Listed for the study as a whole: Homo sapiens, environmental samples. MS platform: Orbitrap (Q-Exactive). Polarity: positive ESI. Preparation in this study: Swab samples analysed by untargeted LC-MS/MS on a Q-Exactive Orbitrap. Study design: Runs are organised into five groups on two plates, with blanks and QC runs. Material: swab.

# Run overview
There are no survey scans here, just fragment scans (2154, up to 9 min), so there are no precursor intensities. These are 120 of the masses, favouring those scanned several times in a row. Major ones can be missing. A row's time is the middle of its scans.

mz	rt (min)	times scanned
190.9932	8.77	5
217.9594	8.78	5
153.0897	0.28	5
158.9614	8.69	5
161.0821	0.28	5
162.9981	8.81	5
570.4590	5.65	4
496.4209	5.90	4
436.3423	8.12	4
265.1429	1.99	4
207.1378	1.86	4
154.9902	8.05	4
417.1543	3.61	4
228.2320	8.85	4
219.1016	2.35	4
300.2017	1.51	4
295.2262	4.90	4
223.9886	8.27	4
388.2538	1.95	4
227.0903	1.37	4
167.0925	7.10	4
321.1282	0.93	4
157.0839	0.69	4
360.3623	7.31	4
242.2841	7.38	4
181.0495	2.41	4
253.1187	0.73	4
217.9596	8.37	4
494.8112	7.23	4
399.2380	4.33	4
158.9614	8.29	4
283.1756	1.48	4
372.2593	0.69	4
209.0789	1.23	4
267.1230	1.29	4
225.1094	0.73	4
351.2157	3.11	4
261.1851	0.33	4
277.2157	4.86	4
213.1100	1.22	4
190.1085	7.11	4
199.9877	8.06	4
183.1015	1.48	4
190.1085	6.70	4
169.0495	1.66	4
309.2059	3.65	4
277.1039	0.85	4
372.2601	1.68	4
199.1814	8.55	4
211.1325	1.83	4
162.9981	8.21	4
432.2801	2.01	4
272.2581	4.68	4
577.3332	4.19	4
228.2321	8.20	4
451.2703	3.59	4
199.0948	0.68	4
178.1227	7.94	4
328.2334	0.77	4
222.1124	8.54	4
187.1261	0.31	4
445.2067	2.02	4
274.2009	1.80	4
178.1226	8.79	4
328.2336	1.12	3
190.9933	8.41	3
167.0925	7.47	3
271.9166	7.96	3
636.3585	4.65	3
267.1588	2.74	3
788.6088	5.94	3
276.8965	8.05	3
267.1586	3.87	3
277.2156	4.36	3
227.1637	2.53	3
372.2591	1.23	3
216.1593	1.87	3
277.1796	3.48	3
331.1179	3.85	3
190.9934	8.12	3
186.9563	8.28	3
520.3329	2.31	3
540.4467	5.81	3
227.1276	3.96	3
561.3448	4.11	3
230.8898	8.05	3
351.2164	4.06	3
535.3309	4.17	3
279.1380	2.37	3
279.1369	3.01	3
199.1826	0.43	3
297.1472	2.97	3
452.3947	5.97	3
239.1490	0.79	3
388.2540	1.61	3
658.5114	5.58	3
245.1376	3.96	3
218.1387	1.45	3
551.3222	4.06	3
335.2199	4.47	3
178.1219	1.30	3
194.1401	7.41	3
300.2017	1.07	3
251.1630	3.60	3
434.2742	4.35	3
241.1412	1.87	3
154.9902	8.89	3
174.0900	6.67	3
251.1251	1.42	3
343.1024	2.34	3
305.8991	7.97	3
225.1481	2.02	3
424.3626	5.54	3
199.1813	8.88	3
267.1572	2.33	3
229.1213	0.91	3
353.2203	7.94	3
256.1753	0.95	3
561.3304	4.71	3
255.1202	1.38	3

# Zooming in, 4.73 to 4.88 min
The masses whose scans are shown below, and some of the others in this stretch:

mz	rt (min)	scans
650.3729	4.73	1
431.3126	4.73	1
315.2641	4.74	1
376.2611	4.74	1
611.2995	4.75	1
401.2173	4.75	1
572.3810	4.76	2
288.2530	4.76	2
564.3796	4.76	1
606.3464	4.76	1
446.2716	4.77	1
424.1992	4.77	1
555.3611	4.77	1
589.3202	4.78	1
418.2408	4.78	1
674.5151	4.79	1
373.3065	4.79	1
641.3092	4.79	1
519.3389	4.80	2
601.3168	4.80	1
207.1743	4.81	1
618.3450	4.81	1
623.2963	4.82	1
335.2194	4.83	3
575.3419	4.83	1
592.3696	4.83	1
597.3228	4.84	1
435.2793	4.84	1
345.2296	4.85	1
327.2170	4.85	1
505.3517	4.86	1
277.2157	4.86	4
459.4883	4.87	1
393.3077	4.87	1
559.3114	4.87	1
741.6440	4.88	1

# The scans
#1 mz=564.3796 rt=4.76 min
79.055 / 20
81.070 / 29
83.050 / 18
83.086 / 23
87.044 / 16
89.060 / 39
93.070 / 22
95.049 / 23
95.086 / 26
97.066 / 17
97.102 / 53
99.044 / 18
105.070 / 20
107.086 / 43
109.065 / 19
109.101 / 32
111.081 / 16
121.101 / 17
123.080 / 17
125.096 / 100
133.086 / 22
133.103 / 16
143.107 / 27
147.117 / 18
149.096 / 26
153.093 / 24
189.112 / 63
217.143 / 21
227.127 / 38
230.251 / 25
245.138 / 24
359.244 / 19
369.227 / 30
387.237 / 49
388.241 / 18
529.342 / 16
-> Mass differences fit H2O + NH3 to 529.342. By mass alone: 147.117 C11H15+, 143.107 C8H15O2+, 111.081 C7H11O+, 109.101 C8H13+, 109.065 C7H9O+, 107.086 C8H11+, 105.070 C8H9+, 99.044 C5H7O2+, 97.102 C7H13+, 95.086 C7H11+, 95.049 C6H7O+, 93.070 C7H9+, 89.060 C4H9O2+, 87.044 C4H7O2+, 83.086 C6H11+, 83.050 C5H7O+, 81.070 C6H9+, 79.055 C6H7+. Formula: undetermined. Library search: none.

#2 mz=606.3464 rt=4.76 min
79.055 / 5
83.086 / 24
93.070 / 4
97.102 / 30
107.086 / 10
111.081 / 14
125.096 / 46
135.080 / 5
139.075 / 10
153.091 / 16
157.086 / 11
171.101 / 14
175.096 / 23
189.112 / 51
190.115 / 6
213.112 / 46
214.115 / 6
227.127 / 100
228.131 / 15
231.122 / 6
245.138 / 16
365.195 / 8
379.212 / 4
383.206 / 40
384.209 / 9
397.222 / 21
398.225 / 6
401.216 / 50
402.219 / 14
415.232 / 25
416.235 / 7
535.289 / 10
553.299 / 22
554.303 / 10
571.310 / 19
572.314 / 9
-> Ion formula probably C29H52NO12+.
Fragment ions:
- m/z 79.055 C6H7+
- m/z 83.086 C6H11+
- m/z 93.070 C7H9+
- m/z 97.102 C7H13+
- m/z 107.086 C8H11+
- m/z 111.081 C7H11O+
- m/z 139.075 C8H11O2+
- m/z 153.091 C9H13O2+
- m/z 157.086 C8H13O3+
- m/z 171.101 C9H15O3+
- m/z 175.096 C8H15O4+
- m/z 189.112 C9H17O4+
- m/z 213.112 C11H17O4+
- m/z 227.127 C12H19O4+
- m/z 231.122 C11H19O5+
- m/z 245.138 C12H21O5+
- m/z 383.206 C20H31O7+
- m/z 397.222 C21H33O7+
- m/z 401.216 C20H33O8+
- m/z 415.232 C21H35O8+ loss of C8H17NO4
- m/z 535.289 C29H43O9+
- m/z 553.299 C29H45O10+ loss of 2 H2O + NH3
- m/z 571.310 C29H47O11+ loss of H2O + NH3

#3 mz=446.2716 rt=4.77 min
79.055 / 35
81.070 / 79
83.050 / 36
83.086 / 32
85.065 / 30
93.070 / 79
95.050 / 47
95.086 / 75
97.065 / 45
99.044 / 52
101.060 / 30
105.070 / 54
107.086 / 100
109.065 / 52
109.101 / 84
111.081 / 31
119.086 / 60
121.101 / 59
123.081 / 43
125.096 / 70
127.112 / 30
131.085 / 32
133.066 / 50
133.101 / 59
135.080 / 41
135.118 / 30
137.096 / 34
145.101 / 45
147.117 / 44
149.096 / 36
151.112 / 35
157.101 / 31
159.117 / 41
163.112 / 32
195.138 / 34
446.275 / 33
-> Formula candidates: C26H40NO3S+ 0.76. If right, neutral C26H39NO3S, [M+H]+. Under C26H40NO3S+: assigned product ions: 195.138 C12H19O2+, 163.112 C11H15O+, 159.117 C12H15+, 157.101 C12H13+, 151.112 C10H15O+, 149.096 C10H13O+, 147.117 C11H15+, 145.101 C11H13+, 137.096 C9H13O+, 133.101 C10H13+, 131.085 C10H11+, 127.112 C8H15O+, 119.086 C9H11+, 111.081 C7H11O+, 109.101 C8H13+, 109.065 C7H9O+, 107.086 C8H11+, 105.070 C8H9+, 101.060 C5H9O2+, 99.044 C5H7O2+, 97.065 C6H9O+, 95.086 C7H11+, 95.050 C6H7O+, 93.070 C7H9+, 85.065 C5H9O+, 83.086 C6H11+, 83.050 C5H7O+, 81.070 C6H9+, 79.055 C6H7+. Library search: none.

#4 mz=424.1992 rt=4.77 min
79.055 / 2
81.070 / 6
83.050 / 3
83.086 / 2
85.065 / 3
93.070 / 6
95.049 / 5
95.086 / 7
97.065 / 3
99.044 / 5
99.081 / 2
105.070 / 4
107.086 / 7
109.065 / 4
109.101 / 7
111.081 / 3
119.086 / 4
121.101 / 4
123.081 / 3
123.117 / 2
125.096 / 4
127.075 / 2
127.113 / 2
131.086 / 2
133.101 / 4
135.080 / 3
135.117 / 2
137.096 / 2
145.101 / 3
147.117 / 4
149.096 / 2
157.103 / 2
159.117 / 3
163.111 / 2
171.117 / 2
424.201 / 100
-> By mass alone: 171.117 C13H15+, 159.117 C12H15+, 147.117 C11H15+, 145.101 C11H13+, 135.117 C10H15+, 133.101 C10H13+, 131.086 C10H11+, 127.075 C7H11O2+, 123.117 C9H15+, 119.086 C9H11+, 111.081 C7H11O+, 109.101 C8H13+, 109.065 C7H9O+, 107.086 C8H11+, 105.070 C8H9+, 99.081 C6H11O+, 99.044 C5H7O2+, 97.065 C6H9O+, 95.086 C7H11+, 95.049 C6H7O+, 93.070 C7H9+, 85.065 C5H9O+, 83.086 C6H11+, 83.050 C5H7O+, 81.070 C6H9+, 79.055 C6H7+. Formula candidates: C18H34NO8S+ 0.46. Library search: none.

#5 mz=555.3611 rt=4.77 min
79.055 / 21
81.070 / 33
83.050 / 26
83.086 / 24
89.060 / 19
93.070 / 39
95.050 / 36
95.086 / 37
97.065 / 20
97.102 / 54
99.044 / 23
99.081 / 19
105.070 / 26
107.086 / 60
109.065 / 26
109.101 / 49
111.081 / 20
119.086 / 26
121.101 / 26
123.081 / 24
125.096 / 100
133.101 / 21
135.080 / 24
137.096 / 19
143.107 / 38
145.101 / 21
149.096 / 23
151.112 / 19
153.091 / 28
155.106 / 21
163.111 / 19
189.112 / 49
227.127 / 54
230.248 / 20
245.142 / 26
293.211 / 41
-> By mass alone: 149.096 C10H13O+, 145.101 C11H13+, 137.096 C9H13O+, 133.101 C10H13+, 119.086 C9H11+, 111.081 C7H11O+, 109.101 C8H13+, 109.065 C7H9O+, 107.086 C8H11+, 105.070 C8H9+, 99.081 C6H11O+, 99.044 C5H7O2+, 97.102 C7H13+, 97.065 C6H9O+, 95.086 C7H11+, 95.050 C6H7O+, 93.070 C7H9+, 89.060 C4H9O2+, 83.086 C6H11+, 83.050 C5H7O+, 81.070 C6H9+, 79.055 C6H7+. Formula: undetermined. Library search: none.

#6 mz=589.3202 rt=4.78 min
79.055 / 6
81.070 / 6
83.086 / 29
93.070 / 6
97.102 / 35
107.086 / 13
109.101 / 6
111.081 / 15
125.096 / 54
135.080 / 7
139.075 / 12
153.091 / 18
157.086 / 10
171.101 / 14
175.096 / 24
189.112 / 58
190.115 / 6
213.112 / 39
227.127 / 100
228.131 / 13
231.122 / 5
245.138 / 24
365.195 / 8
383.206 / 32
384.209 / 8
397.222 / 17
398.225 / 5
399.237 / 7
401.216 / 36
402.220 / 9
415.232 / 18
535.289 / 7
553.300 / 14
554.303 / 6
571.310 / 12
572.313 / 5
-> Ion formula probably C29H49O12+.
Fragment ions:
- m/z 79.055 C6H7+
- m/z 81.070 C6H9+
- m/z 83.086 C6H11+
- m/z 93.070 C7H9+
- m/z 97.102 C7H13+
- m/z 107.086 C8H11+
- m/z 109.101 C8H13+
- m/z 111.081 C7H11O+
- m/z 139.075 C8H11O2+
- m/z 153.091 C9H13O2+
- m/z 157.086 C8H13O3+
- m/z 171.101 C9H15O3+
- m/z 175.096 C8H15O4+
- m/z 189.112 C9H17O4+
- m/z 213.112 C11H17O4+
- m/z 227.127 C12H19O4+
- m/z 231.122 C11H19O5+
- m/z 245.138 C12H21O5+
- m/z 365.195 C20H29O6+
- m/z 383.206 C20H31O7+
- m/z 397.222 C21H33O7+ loss of C8H16O5
- m/z 399.237 C21H35O7+ loss of C8H14O5
- m/z 401.216 C20H33O8+ loss of C9H16O4
- m/z 415.232 C21H35O8+ loss of C8H14O4
- m/z 535.289 C29H43O9+ loss of 3 H2O
- m/z 553.300 C29H45O10+ loss of 2 H2O
- m/z 571.310 C29H47O11+ loss of H2O

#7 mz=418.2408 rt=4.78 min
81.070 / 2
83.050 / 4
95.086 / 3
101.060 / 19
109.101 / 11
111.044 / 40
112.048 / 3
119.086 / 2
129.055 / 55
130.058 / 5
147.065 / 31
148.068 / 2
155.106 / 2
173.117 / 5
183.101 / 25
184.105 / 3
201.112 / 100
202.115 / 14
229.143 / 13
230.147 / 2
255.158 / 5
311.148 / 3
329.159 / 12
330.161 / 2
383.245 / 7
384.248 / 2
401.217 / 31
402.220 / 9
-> Composition C20H36NO8+; not identified further. A better scan would help confirm this. Confidence 0.93.
Fragment ions:
- m/z 83.050 C5H7O+
- m/z 101.060 C5H9O2+
- m/z 109.101 C8H13+
- m/z 111.044 C6H7O2+
- m/z 129.055 C6H9O3+
- m/z 147.065 C6H11O4+
- m/z 173.117 C9H17O3+
- m/z 183.101 C10H15O3+
- m/z 201.112 C10H17O4+
- m/z 229.143 C12H21O4+ loss of C8H15NO4
- m/z 255.158 C14H23O4+ loss of C6H13NO4
- m/z 329.159 C16H25O7+ loss of C4H11NO
- m/z 401.217 C20H33O8+ loss of NH3

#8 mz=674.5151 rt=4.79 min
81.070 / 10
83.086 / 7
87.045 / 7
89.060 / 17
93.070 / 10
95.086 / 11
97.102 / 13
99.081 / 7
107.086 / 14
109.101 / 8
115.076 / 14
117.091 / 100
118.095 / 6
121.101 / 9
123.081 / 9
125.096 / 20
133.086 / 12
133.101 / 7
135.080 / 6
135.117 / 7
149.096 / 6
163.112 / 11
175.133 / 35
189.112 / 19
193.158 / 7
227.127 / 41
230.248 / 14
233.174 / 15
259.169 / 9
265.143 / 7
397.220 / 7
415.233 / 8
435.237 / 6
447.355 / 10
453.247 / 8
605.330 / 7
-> By mass alone: 149.096 C10H13O+, 135.117 C10H15+, 133.101 C10H13+, 133.086 C6H13O3+, 117.091 C6H13O2+, 115.076 C6H11O2+, 109.101 C8H13+, 107.086 C8H11+, 99.081 C6H11O+, 97.102 C7H13+, 95.086 C7H11+, 93.070 C7H9+, 89.060 C4H9O2+, 87.045 C4H7O2+, 83.086 C6H11+, 81.070 C6H9+. Formula: undetermined. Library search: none.

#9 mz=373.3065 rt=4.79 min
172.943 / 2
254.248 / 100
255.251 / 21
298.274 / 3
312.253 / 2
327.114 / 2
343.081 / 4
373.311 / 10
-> Likely formula C20H40N2O4 ([M+H]+, ion C20H41N2O4+). Confidence 0.96.
Structure candidates for C20H40N2O4 [M+H]+, most likely first:
- 0.51 CCCCCCCCCCCCCC(=O)NCCN(CCO)CC(=O)O
- 0.49 none of these
Fragment ions:
- m/z 254.248 C16H32NO+ loss of C4H9NO3

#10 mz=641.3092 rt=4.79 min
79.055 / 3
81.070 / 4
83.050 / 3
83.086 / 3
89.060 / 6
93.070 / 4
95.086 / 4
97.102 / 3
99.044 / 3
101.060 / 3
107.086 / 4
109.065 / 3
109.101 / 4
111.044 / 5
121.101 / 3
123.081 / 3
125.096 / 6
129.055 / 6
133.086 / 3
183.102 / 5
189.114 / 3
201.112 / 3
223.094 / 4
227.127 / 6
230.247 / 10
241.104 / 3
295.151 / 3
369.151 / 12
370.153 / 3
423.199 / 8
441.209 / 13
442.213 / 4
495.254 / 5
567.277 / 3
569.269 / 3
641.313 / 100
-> Mass differences fit C6H10O4 to 495.254. By mass alone: 133.086 C6H13O3+, 129.055 C6H9O3+, 111.044 C6H7O2+, 109.101 C8H13+, 109.065 C7H9O+, 107.086 C8H11+, 101.060 C5H9O2+, 99.044 C5H7O2+, 97.102 C7H13+, 95.086 C7H11+, 93.070 C7H9+, 89.060 C4H9O2+, 83.086 C6H11+, 83.050 C5H7O+, 81.070 C6H9+, 79.055 C6H7+. Formula: undetermined. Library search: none.

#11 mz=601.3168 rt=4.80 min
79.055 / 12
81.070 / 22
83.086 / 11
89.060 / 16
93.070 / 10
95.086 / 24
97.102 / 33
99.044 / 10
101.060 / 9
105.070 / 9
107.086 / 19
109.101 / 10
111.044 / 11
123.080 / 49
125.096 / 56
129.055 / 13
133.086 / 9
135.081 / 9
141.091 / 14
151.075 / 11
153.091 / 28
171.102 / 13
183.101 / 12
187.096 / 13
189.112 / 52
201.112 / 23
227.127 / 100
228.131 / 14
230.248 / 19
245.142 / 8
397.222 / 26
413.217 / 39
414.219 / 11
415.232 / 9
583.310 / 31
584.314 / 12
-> By mass alone: 171.102 C9H15O3+, 133.086 C6H13O3+, 129.055 C6H9O3+, 111.044 C6H7O2+, 109.101 C8H13+, 107.086 C8H11+, 105.070 C8H9+, 101.060 C5H9O2+, 99.044 C5H7O2+, 97.102 C7H13+, 95.086 C7H11+, 93.070 C7H9+, 89.060 C4H9O2+, 83.086 C6H11+, 81.070 C6H9+, 79.055 C6H7+. Formula: undetermined. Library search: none.

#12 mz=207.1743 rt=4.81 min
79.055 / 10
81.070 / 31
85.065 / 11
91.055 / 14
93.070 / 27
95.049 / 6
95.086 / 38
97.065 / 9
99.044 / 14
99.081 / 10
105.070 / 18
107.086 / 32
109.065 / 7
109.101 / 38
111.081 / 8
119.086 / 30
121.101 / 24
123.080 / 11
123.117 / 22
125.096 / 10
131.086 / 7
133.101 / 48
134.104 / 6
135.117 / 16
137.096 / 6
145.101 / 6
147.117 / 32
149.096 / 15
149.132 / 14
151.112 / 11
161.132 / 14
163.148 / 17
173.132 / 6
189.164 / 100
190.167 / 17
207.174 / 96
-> Composition C14H23O+; not identified further. Confidence 1.00.
Fragment ions:
- m/z 79.055 C6H7+ loss of C8H16O
- m/z 81.070 C6H9+ loss of C8H14O
- m/z 85.065 C5H9O+ loss of C9H14
- m/z 91.055 C7H7+ loss of C7H16O
- m/z 93.070 C7H9+ loss of C7H14O
- m/z 95.049 C6H7O+ loss of C8H16
- m/z 95.086 C7H11+ loss of C7H12O
- m/z 97.065 C6H9O+ loss of C8H14
- m/z 99.081 C6H11O+ loss of C8H12
- m/z 105.070 C8H9+ loss of C6H14O
- m/z 107.086 C8H11+ loss of C6H12O
- m/z 109.065 C7H9O+ loss of C7H14
- m/z 109.101 C8H13+ loss of C6H10O
- m/z 111.081 C7H11O+ loss of C7H12
- m/z 119.086 C9H11+ loss of C5H12O
- m/z 123.117 C9H15+ loss of C5H8O
- m/z 133.101 C10H13+ loss of C4H10O
- m/z 135.117 C10H15+ loss of C4H8O
- m/z 137.096 C9H13O+ loss of C5H10
- m/z 145.101 C11H13+
- m/z 147.117 C11H15+ loss of C3H8O
- m/z 149.096 C10H13O+ loss of C4H10
- m/z 149.132 C11H17+ loss of C3H6O
- m/z 151.112 C10H15O+ loss of C4H8
- m/z 161.132 C12H17+ loss of C2H6O
- m/z 163.148 C12H19+ loss of C2H4O
- m/z 173.132 C13H17+
- m/z 189.164 C14H21+ loss of H2O
- m/z 207.174 precursor

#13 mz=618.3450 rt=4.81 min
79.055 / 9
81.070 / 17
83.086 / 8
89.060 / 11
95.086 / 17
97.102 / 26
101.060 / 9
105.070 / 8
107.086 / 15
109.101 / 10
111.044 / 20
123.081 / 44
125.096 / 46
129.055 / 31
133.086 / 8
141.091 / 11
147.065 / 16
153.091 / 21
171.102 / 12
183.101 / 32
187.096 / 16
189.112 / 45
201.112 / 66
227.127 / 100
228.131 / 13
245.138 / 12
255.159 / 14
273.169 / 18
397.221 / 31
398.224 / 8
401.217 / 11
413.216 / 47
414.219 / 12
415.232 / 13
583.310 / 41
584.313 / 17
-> Mass differences fit H2O + NH3 to 583.310. By mass alone: 133.086 C6H13O3+, 111.044 C6H7O2+, 109.101 C8H13+, 107.086 C8H11+, 105.070 C8H9+, 101.060 C5H9O2+, 97.102 C7H13+, 95.086 C7H11+, 89.060 C4H9O2+, 83.086 C6H11+, 81.070 C6H9+, 79.055 C6H7+. Formula candidates: C30H52NO12+ 0.15. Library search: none.

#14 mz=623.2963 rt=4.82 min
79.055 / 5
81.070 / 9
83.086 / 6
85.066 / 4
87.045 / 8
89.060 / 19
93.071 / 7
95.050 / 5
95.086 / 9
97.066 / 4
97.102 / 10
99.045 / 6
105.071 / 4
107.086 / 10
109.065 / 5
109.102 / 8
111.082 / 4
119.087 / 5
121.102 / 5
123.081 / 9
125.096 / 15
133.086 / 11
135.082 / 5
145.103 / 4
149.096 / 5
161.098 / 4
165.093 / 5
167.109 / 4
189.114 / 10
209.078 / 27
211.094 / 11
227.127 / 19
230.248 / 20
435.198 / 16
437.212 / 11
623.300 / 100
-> By mass alone: 133.086 C6H13O3+, 109.102 C8H13+, 109.065 C7H9O+, 107.086 C8H11+, 97.102 C7H13+, 95.086 C7H11+, 95.050 C6H7O+, 93.071 C7H9+, 89.060 C4H9O2+, 87.045 C4H7O2+, 83.086 C6H11+, 81.070 C6H9+, 79.055 C6H7+. Formula: undetermined. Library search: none.

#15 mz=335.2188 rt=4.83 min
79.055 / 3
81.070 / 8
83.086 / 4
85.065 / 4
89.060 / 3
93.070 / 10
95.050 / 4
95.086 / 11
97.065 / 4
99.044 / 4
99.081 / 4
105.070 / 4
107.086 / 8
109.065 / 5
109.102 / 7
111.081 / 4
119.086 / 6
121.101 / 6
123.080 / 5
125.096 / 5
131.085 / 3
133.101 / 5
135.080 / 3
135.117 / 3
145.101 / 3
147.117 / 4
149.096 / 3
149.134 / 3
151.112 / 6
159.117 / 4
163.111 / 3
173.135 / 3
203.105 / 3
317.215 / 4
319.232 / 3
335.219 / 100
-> Likely formula C18H32O4 ([M+Na]+, ion C18H32NaO4+). A better scan would help confirm this. Confidence 0.73.
Fragment ions:
- m/z 79.055 C6H7+
- m/z 81.070 C6H9+
- m/z 83.086 C6H11+
- m/z 85.065 C5H9O+
- m/z 93.070 C7H9+
- m/z 95.050 C6H7O+
- m/z 95.086 C7H11+
- m/z 97.065 C6H9O+
- m/z 99.044 C5H7O2+
- m/z 99.081 C6H11O+
- m/z 105.070 C8H9+
- m/z 107.086 C8H11+
- m/z 109.065 C7H9O+
- m/z 109.102 C8H13+
- m/z 111.081 C7H11O+
- m/z 119.086 C9H11+
- m/z 131.085 C10H11+
- m/z 133.101 C10H13+
- m/z 135.117 C10H15+
- m/z 145.101 C11H13+
- m/z 147.117 C11H15+
- m/z 149.096 C10H13O+
- m/z 151.112 C10H15O+ loss of C8H17NaO3
- m/z 159.117 C12H15+
- m/z 163.111 C11H15O+
- m/z 203.105 C11H16NaO2+ loss of C7H16O2
- m/z 335.219 precursor

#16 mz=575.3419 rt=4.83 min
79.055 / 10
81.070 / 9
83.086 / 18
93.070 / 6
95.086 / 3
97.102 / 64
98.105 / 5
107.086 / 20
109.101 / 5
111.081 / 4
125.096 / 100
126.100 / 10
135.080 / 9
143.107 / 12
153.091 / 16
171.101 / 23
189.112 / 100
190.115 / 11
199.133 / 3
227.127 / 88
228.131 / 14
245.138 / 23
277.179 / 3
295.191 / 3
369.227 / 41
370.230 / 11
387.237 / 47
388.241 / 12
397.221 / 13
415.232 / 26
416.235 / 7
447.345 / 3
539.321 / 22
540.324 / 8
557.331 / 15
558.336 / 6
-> Ion formula probably C29H51O11+.
Fragment ions:
- m/z 79.055 C6H7+
- m/z 81.070 C6H9+
- m/z 83.086 C6H11+
- m/z 93.070 C7H9+
- m/z 97.102 C7H13+
- m/z 107.086 C8H11+
- m/z 109.101 C8H13+
- m/z 111.081 C7H11O+
- m/z 143.107 C8H15O2+
- m/z 153.091 C9H13O2+
- m/z 171.101 C9H15O3+
- m/z 189.112 C9H17O4+
- m/z 227.127 C12H19O4+
- m/z 245.138 C12H21O5+
- m/z 369.227 C20H33O6+
- m/z 387.237 C20H35O7+ loss of C9H16O4
- m/z 397.221 C21H33O7+ loss of C8H18O4
- m/z 415.232 C21H35O8+ loss of C8H16O3
- m/z 539.321 C29H47O9+ loss of 2 H2O
- m/z 557.331 C29H49O10+ loss of H2O

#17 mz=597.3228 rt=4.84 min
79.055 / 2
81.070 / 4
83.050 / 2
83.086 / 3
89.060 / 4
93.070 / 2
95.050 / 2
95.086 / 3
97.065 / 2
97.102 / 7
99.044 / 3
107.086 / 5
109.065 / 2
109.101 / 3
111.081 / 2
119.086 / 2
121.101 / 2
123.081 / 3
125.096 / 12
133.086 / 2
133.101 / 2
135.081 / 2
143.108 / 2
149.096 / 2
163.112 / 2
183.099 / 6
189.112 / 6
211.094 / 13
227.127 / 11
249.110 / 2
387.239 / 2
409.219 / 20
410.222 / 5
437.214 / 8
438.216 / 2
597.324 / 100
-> Ion formula probably C29H50NaO11+.
Fragment ions:
- m/z 79.055 C6H7+
- m/z 81.070 C6H9+
- m/z 83.050 C5H7O+
- m/z 83.086 C6H11+
- m/z 89.060 C4H9O2+
- m/z 93.070 C7H9+
- m/z 95.050 C6H7O+
- m/z 95.086 C7H11+
- m/z 97.065 C6H9O+
- m/z 97.102 C7H13+
- m/z 99.044 C5H7O2+
- m/z 107.086 C8H11+
- m/z 109.065 C7H9O+
- m/z 109.101 C8H13+
- m/z 111.081 C7H11O+
- m/z 119.086 C9H11+
- m/z 133.086 C6H13O3+
- m/z 133.101 C10H13+
- m/z 149.096 C10H13O+
- m/z 163.112 C11H15O+
- m/z 183.099 C8H16NaO3+
- m/z 189.112 C9H17O4+
- m/z 211.094 C9H16NaO4+
- m/z 227.127 C12H19O4+
- m/z 249.110 C12H18NaO4+
- m/z 387.239 C20H35O7+
- m/z 409.219 C20H34NaO7+ loss of C9H16O4
- m/z 437.214 C21H34NaO8+ loss of C8H16O3
- m/z 597.324 precursor

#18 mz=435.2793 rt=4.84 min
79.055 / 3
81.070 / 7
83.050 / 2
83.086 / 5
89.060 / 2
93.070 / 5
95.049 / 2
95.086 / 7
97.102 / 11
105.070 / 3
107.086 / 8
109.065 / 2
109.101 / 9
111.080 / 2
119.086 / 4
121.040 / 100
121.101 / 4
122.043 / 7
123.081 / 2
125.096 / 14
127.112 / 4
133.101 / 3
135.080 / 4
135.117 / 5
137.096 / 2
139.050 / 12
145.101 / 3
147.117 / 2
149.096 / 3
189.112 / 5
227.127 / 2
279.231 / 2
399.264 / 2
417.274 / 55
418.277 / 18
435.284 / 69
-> By mass alone: 139.050 C6H7N2O2+, 109.101 C8H13+, 107.086 C8H11+, 97.102 C7H13+, 95.086 C7H11+, 93.070 C7H9+, 81.070 C6H9+. Formula: undetermined. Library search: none.

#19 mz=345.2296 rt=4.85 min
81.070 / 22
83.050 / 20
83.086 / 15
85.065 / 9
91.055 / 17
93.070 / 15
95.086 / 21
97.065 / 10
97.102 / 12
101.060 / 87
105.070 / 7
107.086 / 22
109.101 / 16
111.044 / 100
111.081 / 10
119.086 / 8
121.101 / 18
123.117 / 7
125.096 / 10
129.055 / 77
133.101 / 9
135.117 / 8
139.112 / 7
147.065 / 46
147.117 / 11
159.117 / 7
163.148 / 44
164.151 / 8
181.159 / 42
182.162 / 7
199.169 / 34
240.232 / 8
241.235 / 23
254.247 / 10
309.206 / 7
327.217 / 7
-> By mass alone: 163.148 C12H19+, 159.117 C12H15+, 147.117 C11H15+, 139.112 C9H15O+, 135.117 C10H15+, 133.101 C10H13+, 129.055 C6H9O3+, 123.117 C9H15+, 119.086 C9H11+, 111.081 C7H11O+, 111.044 C6H7O2+, 109.101 C8H13+, 107.086 C8H11+, 105.070 C8H9+, 101.060 C5H9O2+, 97.102 C7H13+, 97.065 C6H9O+, 95.086 C7H11+, 93.070 C7H9+, 91.055 C7H7+, 85.065 C5H9O+, 83.086 C6H11+, 83.050 C5H7O+, 81.070 C6H9+. Formula: undetermined. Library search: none.

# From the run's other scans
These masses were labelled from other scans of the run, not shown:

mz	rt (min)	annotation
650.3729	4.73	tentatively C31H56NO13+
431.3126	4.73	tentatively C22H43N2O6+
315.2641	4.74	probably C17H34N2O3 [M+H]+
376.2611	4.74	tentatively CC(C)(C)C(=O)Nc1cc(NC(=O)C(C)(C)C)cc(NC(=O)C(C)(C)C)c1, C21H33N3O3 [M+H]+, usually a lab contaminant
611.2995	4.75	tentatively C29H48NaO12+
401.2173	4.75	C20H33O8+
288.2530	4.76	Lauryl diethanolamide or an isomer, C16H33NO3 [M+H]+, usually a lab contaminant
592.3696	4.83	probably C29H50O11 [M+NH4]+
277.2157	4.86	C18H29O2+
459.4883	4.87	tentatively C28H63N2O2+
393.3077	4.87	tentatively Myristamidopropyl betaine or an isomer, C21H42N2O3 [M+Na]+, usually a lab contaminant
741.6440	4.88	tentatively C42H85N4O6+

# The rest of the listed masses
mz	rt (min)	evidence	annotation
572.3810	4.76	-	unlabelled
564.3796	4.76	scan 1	unlabelled
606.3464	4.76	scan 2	tentatively C29H52NO12+
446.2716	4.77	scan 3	unlabelled
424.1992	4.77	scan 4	unlabelled
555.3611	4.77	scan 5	unlabelled
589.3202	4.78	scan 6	tentatively C29H49O12+
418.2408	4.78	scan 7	probably C20H36NO8+
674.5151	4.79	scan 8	unlabelled
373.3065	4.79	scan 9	probably C20H40N2O4 [M+H]+
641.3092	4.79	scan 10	unlabelled
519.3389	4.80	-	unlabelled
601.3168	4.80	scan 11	unlabelled
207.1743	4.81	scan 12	C14H23O+
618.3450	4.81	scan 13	unlabelled
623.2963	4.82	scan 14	unlabelled
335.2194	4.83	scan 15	probably C18H32O4 [M+Na]+
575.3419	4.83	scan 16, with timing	probably [M+H]+ of the molecule that gives 592.3696 (C29H50O11)
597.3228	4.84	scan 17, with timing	probably [M+Na]+ of the molecule that gives 592.3696 (C29H50O11)
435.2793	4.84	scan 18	unlabelled
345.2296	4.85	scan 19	unlabelled
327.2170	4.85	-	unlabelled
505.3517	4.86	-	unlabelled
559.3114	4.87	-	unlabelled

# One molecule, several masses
- At 4.83 min, 3 masses probably come from one molecule, C29H50O11: 592.3696 [M+NH4]+, 575.3419 [M+H]+ and 597.3228 [M+Na]+.